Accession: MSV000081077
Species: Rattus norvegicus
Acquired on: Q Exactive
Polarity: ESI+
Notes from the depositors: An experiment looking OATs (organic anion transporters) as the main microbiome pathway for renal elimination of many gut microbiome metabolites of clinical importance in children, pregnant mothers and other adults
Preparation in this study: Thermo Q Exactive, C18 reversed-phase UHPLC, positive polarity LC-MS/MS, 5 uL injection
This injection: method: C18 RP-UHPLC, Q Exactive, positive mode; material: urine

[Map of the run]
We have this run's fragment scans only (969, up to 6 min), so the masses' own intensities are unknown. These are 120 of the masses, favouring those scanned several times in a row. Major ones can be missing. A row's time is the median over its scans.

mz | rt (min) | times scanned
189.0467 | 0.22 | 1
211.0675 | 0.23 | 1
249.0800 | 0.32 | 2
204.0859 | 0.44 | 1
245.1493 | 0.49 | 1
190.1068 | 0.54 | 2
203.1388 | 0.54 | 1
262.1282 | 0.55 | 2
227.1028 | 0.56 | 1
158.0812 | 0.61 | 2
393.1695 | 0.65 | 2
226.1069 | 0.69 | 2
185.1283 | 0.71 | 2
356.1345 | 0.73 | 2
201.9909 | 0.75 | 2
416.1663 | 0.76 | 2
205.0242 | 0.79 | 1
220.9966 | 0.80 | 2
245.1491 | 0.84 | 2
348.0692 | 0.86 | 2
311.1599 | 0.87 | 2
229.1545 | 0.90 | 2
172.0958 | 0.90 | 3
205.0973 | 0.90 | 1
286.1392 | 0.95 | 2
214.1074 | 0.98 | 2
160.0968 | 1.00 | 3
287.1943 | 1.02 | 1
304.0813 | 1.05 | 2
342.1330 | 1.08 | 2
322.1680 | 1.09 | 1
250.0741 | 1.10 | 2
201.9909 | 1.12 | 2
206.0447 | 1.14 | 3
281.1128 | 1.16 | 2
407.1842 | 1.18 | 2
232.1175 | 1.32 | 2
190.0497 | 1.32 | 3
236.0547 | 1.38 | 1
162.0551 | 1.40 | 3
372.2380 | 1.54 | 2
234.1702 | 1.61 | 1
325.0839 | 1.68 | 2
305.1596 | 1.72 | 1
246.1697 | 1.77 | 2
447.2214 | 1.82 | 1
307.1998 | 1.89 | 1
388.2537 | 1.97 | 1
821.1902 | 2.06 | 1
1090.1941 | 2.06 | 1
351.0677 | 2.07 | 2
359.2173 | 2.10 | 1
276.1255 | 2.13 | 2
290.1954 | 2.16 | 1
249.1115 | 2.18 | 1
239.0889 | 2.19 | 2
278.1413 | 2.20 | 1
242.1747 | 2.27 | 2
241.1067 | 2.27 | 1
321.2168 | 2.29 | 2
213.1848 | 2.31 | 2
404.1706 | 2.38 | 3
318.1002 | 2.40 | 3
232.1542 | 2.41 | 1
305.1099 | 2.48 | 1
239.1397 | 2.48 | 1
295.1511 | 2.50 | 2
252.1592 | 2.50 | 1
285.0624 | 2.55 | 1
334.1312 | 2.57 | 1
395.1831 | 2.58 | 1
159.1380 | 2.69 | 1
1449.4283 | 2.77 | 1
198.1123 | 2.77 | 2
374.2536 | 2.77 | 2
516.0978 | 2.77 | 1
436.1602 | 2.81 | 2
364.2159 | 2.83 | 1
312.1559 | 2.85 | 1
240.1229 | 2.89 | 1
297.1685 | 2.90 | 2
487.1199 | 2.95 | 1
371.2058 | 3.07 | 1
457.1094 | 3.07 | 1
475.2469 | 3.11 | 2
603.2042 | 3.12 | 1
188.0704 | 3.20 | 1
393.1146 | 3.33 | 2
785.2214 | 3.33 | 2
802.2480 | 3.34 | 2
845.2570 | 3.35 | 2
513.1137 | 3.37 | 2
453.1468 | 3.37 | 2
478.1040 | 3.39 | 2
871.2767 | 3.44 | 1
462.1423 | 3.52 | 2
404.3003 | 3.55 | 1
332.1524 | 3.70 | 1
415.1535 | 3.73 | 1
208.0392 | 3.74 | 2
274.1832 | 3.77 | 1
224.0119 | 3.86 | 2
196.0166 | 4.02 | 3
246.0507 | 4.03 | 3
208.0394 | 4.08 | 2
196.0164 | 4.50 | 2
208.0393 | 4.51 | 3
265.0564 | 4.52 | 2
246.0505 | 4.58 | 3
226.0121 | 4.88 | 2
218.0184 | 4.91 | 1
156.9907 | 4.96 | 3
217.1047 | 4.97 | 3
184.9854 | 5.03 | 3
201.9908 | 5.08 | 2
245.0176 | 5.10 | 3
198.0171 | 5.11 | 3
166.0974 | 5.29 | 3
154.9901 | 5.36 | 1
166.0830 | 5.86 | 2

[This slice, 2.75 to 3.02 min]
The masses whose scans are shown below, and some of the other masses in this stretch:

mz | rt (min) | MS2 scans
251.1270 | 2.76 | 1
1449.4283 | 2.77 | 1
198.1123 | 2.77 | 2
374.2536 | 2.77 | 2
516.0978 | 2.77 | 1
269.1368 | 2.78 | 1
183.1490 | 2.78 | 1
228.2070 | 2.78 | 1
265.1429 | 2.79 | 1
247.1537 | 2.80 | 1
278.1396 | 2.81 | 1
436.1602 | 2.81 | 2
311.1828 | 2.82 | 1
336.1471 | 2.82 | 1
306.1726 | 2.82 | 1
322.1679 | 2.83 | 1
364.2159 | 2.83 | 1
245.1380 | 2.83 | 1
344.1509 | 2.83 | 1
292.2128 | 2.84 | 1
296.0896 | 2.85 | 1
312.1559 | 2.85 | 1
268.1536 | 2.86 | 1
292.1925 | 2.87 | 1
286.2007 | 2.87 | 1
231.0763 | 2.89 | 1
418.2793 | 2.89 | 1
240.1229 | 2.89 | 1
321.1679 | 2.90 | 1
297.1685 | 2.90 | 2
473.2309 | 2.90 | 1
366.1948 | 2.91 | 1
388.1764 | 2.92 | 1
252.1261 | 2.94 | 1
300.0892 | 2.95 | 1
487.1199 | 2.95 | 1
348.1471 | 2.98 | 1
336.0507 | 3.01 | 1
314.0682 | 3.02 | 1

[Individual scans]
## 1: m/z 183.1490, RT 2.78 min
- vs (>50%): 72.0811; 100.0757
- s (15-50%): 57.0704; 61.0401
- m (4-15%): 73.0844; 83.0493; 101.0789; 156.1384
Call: The ion is C10H19N2O+.
Annotated peaks: 57.0704 C4H9+; 72.0811 C4H10N+; 83.0493 C5H7O+; 100.0757 C5H10NO+; 156.1384 C9H18NO+

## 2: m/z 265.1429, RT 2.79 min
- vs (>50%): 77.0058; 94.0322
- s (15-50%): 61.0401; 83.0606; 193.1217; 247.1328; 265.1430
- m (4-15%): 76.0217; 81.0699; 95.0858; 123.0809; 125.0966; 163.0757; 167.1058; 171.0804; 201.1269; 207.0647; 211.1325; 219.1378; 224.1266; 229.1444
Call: The ion is C15H21O4+. Much of the strong signal is not assigned to this ion.

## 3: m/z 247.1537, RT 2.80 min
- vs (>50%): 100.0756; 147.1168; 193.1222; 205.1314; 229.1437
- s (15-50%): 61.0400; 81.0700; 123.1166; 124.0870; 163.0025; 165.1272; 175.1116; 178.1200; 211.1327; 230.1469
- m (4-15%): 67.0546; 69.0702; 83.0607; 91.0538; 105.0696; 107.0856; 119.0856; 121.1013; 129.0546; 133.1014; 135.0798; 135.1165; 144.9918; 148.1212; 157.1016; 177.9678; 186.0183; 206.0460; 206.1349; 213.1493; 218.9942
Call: Likely formula C12H22O5 ([M+H]+, ion C12H23O5+).
Annotated peaks: 67.0546 C5H7+; 69.0702 C5H9+; 81.0700 C6H9+; 91.0538 C7H7+; 105.0696 C8H9+; 107.0856 C8H11+; 119.0856 C9H11+; 121.1013 C9H13+; 123.1166 C9H15+; 129.0546 C6H9O3+; 133.1014 C10H13+; 135.0798 C9H11O+; 135.1165 C10H15+; 147.1168 C11H15+; 157.1016 C12H13+; 165.1272 C11H17O+; 175.1116 C12H15O+; 193.1222 C12H17O2+; 211.1327 C12H19O3+; 229.1437 C12H21O4+

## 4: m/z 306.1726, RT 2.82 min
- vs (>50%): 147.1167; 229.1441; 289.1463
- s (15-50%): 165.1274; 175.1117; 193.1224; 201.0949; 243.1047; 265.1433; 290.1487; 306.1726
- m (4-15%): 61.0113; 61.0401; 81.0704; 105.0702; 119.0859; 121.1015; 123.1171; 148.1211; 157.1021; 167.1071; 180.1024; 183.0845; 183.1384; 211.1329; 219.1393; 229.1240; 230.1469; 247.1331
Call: Precursor loses NH3 to 289.1463. Candidate ion formulas, none certain: C14H28NO4S+, score 0.89. Assuming C14H28NO4S+: assigned product ions: 289.1463 C14H25O4S+, 243.1047 C12H19O3S+, 229.1441 C12H21O4+, 211.1329 C12H19O3+, 201.0949 C10H17O2S+, 193.1224 C12H17O2+, 183.1384 C11H19O2+, 175.1117 C12H15O+, 167.1071 C10H15O2+, 165.1274 C11H17O+, 157.1021 C12H13+, 147.1167 C11H15+, 123.1171 C9H15+, 121.1015 C9H13+, 119.0859 C9H11+, 105.0702 C8H9+, 81.0704 C6H9+, 61.0113 C2H5S+.

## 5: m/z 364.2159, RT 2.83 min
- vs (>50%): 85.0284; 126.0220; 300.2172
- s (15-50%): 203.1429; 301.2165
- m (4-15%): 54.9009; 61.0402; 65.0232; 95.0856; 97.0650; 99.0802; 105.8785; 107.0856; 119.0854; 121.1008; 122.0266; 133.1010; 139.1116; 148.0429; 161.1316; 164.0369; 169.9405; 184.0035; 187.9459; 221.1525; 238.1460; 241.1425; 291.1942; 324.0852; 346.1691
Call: Low-mass fragments fit 161.1316 C12H17+, 133.1010 C10H13+, 121.1008 C9H13+, 119.0854 C9H11+, 107.0856 C8H11+, 97.0650 C6H9O+, 95.0856 C7H11+, 85.0284 C4H5O2+. Candidate ion formulas, none certain: C17H34NO5S+, score 0.33.

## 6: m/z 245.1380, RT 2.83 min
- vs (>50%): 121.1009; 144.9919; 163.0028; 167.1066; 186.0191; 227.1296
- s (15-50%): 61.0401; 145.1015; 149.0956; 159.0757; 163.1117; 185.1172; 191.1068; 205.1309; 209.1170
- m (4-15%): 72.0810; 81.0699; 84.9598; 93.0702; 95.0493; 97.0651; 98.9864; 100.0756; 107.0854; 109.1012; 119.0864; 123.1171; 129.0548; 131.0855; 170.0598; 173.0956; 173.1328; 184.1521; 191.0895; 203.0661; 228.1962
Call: Likely formula C12H20O5 ([M+H]+, ion C12H21O5+).

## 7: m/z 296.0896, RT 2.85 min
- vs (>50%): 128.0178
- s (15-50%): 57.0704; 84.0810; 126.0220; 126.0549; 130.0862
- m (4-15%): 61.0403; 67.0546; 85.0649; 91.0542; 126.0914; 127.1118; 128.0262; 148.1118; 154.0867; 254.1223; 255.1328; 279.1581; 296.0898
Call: Low-mass fragments fit 126.0914 C7H12NO+, 91.0542 C7H7+, 85.0649 C5H9O+, 84.0810 C5H10N+, 57.0704 C4H9+.

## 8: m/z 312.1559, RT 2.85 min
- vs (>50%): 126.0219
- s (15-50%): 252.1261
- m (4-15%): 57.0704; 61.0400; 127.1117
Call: Low-mass fragments fit 57.0704 C4H9+.

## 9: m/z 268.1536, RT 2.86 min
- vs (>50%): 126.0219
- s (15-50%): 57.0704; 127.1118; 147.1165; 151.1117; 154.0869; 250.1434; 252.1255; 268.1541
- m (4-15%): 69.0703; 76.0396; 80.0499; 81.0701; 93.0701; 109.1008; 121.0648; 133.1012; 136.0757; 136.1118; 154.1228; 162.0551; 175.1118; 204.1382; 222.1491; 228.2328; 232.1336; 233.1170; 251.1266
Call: Ion formula probably C14H22NO4+.
Annotated peaks: 57.0704 C4H9+; 69.0703 C5H9+; 76.0396 C2H6NO2+; 80.0499 C5H6N+; 81.0701 C6H9+; 93.0701 C7H9+; 109.1008 C8H13+; 121.0648 C8H9O+; 127.1118 C8H15O+; 133.1012 C10H13+; 136.0757 C8H10NO+; 136.1118 C9H14N+; 147.1165 C11H15+; 151.1117 C10H15O+; 154.0869 C8H12NO2+; 154.1228 C9H16NO+; 175.1118 C12H15O+; 204.1382 C13H18NO+; 222.1491 C13H20NO2+; 232.1336 C14H18NO2+; 233.1170 C14H17O3+; 250.1434 C14H20NO3+; 251.1266 C14H19O4+; 268.1541 C14H22NO4+ (precursor)

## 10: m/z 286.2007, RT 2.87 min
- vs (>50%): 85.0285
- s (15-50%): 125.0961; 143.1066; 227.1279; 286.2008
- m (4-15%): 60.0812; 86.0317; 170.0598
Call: The ion is C15H28NO4+. Class: Fatty Acyls.
Annotated peaks: 60.0812 C3H10N+; 85.0285 C4H5O2+; 125.0961 C8H13O+; 143.1066 C8H15O2+; 227.1279 C12H19O4+; 286.2008 C15H28NO4+ (precursor)

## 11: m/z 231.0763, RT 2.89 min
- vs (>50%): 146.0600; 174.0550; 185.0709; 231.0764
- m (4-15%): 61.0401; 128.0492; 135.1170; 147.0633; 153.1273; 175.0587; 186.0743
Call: Likely formula C12H10N2O3 ([M+H]+, ion C12H11N2O3+). Class: Carboxylic acids and derivatives.
Chance of each structure for C12H10N2O3 [M+H]+: 2-(quinoline-2-carbonylamino)acetic acid, O=C(O)CNC(=O)c1ccc2ccccc2n1: 0.45; 2-(isoquinoline-1-carbonylamino)acetic acid, O=C(O)CNC(=O)c1nccc2ccccc12 (in silico): 0.08; other: 0.47
Annotated peaks: 128.0492 C9H6N+; 146.0600 C9H8NO+; 174.0550 C10H8NO2+; 185.0709 C11H9N2O+; 231.0764 C12H11N2O3+ (precursor)

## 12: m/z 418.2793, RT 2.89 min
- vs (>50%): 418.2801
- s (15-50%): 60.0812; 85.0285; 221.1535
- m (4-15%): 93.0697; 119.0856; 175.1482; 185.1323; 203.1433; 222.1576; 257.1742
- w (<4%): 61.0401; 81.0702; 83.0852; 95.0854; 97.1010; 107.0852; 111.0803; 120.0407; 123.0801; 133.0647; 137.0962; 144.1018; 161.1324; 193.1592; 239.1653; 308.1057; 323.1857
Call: Likely formula C21H39NO7 ([M+H]+, ion C21H40NO7+). Class: Fatty Acyls.
Annotated peaks: 60.0812 C3H10N+; 81.0702 C6H9+; 83.0852 C6H11+; 85.0285 C4H5O2+; 93.0697 C7H9+; 95.0854 C7H11+; 97.1010 C7H13+; 107.0852 C8H11+; 111.0803 C7H11O+; 119.0856 C9H11+; 123.0801 C8H11O+; 133.0647 C9H9O+; 137.0962 C9H13O+; 144.1018 C7H14NO2+; 161.1324 C12H17+; 175.1482 C13H19+; 185.1323 C14H17+; 193.1592 C13H21O+; 203.1433 C14H19O+; 221.1535 C14H21O2+; 239.1653 C14H23O3+; 257.1742 C14H25O4+; 323.1857 C18H27O5+; 418.2801 C21H40NO7+ (precursor)

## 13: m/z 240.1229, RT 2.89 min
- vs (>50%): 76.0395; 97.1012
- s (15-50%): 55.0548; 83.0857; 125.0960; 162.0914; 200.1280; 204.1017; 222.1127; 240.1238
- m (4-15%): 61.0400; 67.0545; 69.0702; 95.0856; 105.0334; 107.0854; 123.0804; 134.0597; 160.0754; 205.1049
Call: Likely formula C12H17NO4 ([M+H]+, ion C12H18NO4+).
Annotated peaks: 55.0548 C4H7+; 67.0545 C5H7+; 69.0702 C5H9+; 76.0395 C2H6NO2+; 83.0857 C6H11+; 95.0856 C7H11+; 97.1012 C7H13+; 105.0334 C7H5O+; 107.0854 C8H11+; 123.0804 C8H11O+; 125.0960 C8H13O+; 134.0597 C8H8NO+; 160.0754 C10H10NO+; 162.0914 C10H12NO+; 204.1017 C12H14NO2+; 222.1127 C12H16NO3+; 240.1238 C12H18NO4+ (precursor)

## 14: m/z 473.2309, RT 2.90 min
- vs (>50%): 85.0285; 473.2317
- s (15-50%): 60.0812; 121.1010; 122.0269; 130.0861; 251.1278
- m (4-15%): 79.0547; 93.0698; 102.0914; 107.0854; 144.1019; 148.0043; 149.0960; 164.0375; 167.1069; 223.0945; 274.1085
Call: Ion formula probably C22H37N2O7S+.
Chance of each structure for C22H36N2O7S [M+H]+: CCC=CCC=CC(CC(=O)OC(CC(=O)[O-])C[N+](C)(C)C)SCC(NC(C)=O)C(=O)O (in silico): 0.13; other: 0.87
Annotated peaks: 60.0812 C3H10N+; 79.0547 C6H7+; 85.0285 C4H5O2+; 93.0698 C7H9+; 102.0914 C5H12NO+; 107.0854 C8H11+; 121.1010 C9H13+; 122.0269 C3H8NO2S+; 130.0861 C6H12NO2+; 144.1019 C7H14NO2+; 149.0960 C10H13O+; 164.0375 C5H10NO3S+; 167.1069 C10H15O2+; 251.1278 C14H19O4+; 473.2317 C22H37N2O7S+ (precursor)

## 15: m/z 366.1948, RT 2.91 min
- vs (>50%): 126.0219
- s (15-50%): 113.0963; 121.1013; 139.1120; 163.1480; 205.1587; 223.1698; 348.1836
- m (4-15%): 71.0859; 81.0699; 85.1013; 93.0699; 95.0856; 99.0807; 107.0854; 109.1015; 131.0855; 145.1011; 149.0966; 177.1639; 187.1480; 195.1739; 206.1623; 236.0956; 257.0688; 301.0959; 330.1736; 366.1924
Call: Tentatively the lipid FA 14:1;O2 amide of taurine (C16H31NO6S, [M+H]+).
Annotated peaks: 71.0859 C5H11+; 81.0699 C6H9+; 85.1013 C6H13+; 93.0699 C7H9+; 95.0856 C7H11+; 99.0807 C6H11O+; 107.0854 C8H11+; 109.1015 C8H13+; 113.0963 C7H13O+; 121.1013 C9H13+; 126.0219 C2H8NO3S+; 131.0855 C10H11+; 139.1120 C9H15O+; 145.1011 C11H13+; 149.0966 C10H13O+; 163.1480 C12H19+; 177.1639 C13H21+; 187.1480 C14H19+; 195.1739 C13H23O+; 205.1587 C14H21O+; 223.1698 C14H23O2+; 236.0956 C9H18NO4S+; 330.1736 C16H28NO4S+; 348.1836 C16H30NO5S+; 366.1924 C16H32NO6S+ (precursor)

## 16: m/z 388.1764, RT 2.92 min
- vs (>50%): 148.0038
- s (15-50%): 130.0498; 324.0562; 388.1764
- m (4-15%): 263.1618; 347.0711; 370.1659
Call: Appears at about the same time as scan 15, and together they fit one molecule, C16H31NO6S, as [M+H]+ there and [M+Na]+ here. The ion is then C16H31NNaO6S+.
Annotated peaks: 130.0498 C5H8NO3+; 263.1618 C14H24NaO3+; 370.1659 C16H29NNaO5S+; 388.1764 C16H31NNaO6S+ (precursor)

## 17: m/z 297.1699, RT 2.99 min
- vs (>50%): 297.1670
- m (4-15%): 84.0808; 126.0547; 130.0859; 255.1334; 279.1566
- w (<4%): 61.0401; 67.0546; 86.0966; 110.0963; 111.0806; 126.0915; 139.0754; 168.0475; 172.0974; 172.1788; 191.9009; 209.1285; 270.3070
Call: Low-mass fragments fit 126.0915 C7H12NO+, 111.0806 C7H11O+, 110.0963 C7H12N+, 86.0966 C5H12N+, 84.0808 C5H10N+, 67.0546 C5H7+.

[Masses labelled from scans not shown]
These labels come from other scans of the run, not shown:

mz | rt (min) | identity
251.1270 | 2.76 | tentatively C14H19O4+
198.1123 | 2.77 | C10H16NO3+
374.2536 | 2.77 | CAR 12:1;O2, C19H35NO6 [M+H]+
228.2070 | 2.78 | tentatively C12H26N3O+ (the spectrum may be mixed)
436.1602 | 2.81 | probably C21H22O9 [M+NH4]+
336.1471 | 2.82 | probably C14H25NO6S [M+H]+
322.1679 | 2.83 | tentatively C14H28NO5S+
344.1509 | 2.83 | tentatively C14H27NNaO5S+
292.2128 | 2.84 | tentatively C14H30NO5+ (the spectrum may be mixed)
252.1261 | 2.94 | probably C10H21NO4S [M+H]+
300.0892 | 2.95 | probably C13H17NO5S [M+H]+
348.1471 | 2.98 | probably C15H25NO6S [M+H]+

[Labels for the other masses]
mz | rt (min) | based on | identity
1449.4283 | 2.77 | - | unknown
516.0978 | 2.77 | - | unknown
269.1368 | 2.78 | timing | probably [M+Na]+ of the molecule that gives 247.1537 (C12H22O5)
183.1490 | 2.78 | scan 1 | C10H19N2O+
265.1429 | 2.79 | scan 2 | probably C15H21O4+ (the spectrum may be mixed)
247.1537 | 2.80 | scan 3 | probably C12H22O5 [M+H]+
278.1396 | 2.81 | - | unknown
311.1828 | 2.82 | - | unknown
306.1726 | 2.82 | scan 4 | unknown
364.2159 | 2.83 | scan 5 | unknown
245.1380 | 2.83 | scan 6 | probably C12H20O5 [M+H]+
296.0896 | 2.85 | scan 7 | unknown
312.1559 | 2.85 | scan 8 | unknown
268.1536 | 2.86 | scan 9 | tentatively C14H22NO4+
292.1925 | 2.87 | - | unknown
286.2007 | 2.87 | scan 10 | C15H28NO4+
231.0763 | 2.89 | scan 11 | probably C12H10N2O3 [M+H]+
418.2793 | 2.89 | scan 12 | probably C21H39NO7 [M+H]+
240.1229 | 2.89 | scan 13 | probably C12H17NO4 [M+H]+
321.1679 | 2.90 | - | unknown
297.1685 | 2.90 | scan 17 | unknown
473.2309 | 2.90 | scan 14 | tentatively C22H37N2O7S+
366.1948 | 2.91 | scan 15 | tentatively FA 14:1;O2 amide of taurine, C16H31NO6S [M+H]+
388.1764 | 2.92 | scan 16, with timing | probably [M+Na]+ of the molecule that gives 366.1948 (tentatively FA 14:1;O2 amide of taurine)
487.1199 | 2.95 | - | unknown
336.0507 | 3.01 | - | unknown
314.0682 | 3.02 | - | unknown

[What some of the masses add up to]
- At 2.80 min, 2 masses probably come from one molecule, C12H22O5: 247.1537 [M+H]+ and 269.1368 [M+Na]+.
- At 2.91 min, 2 masses probably come from one molecule, tentatively FA 14:1;O2 amide of taurine (C16H31NO6S): 366.1948 [M+H]+ and 388.1764 [M+Na]+.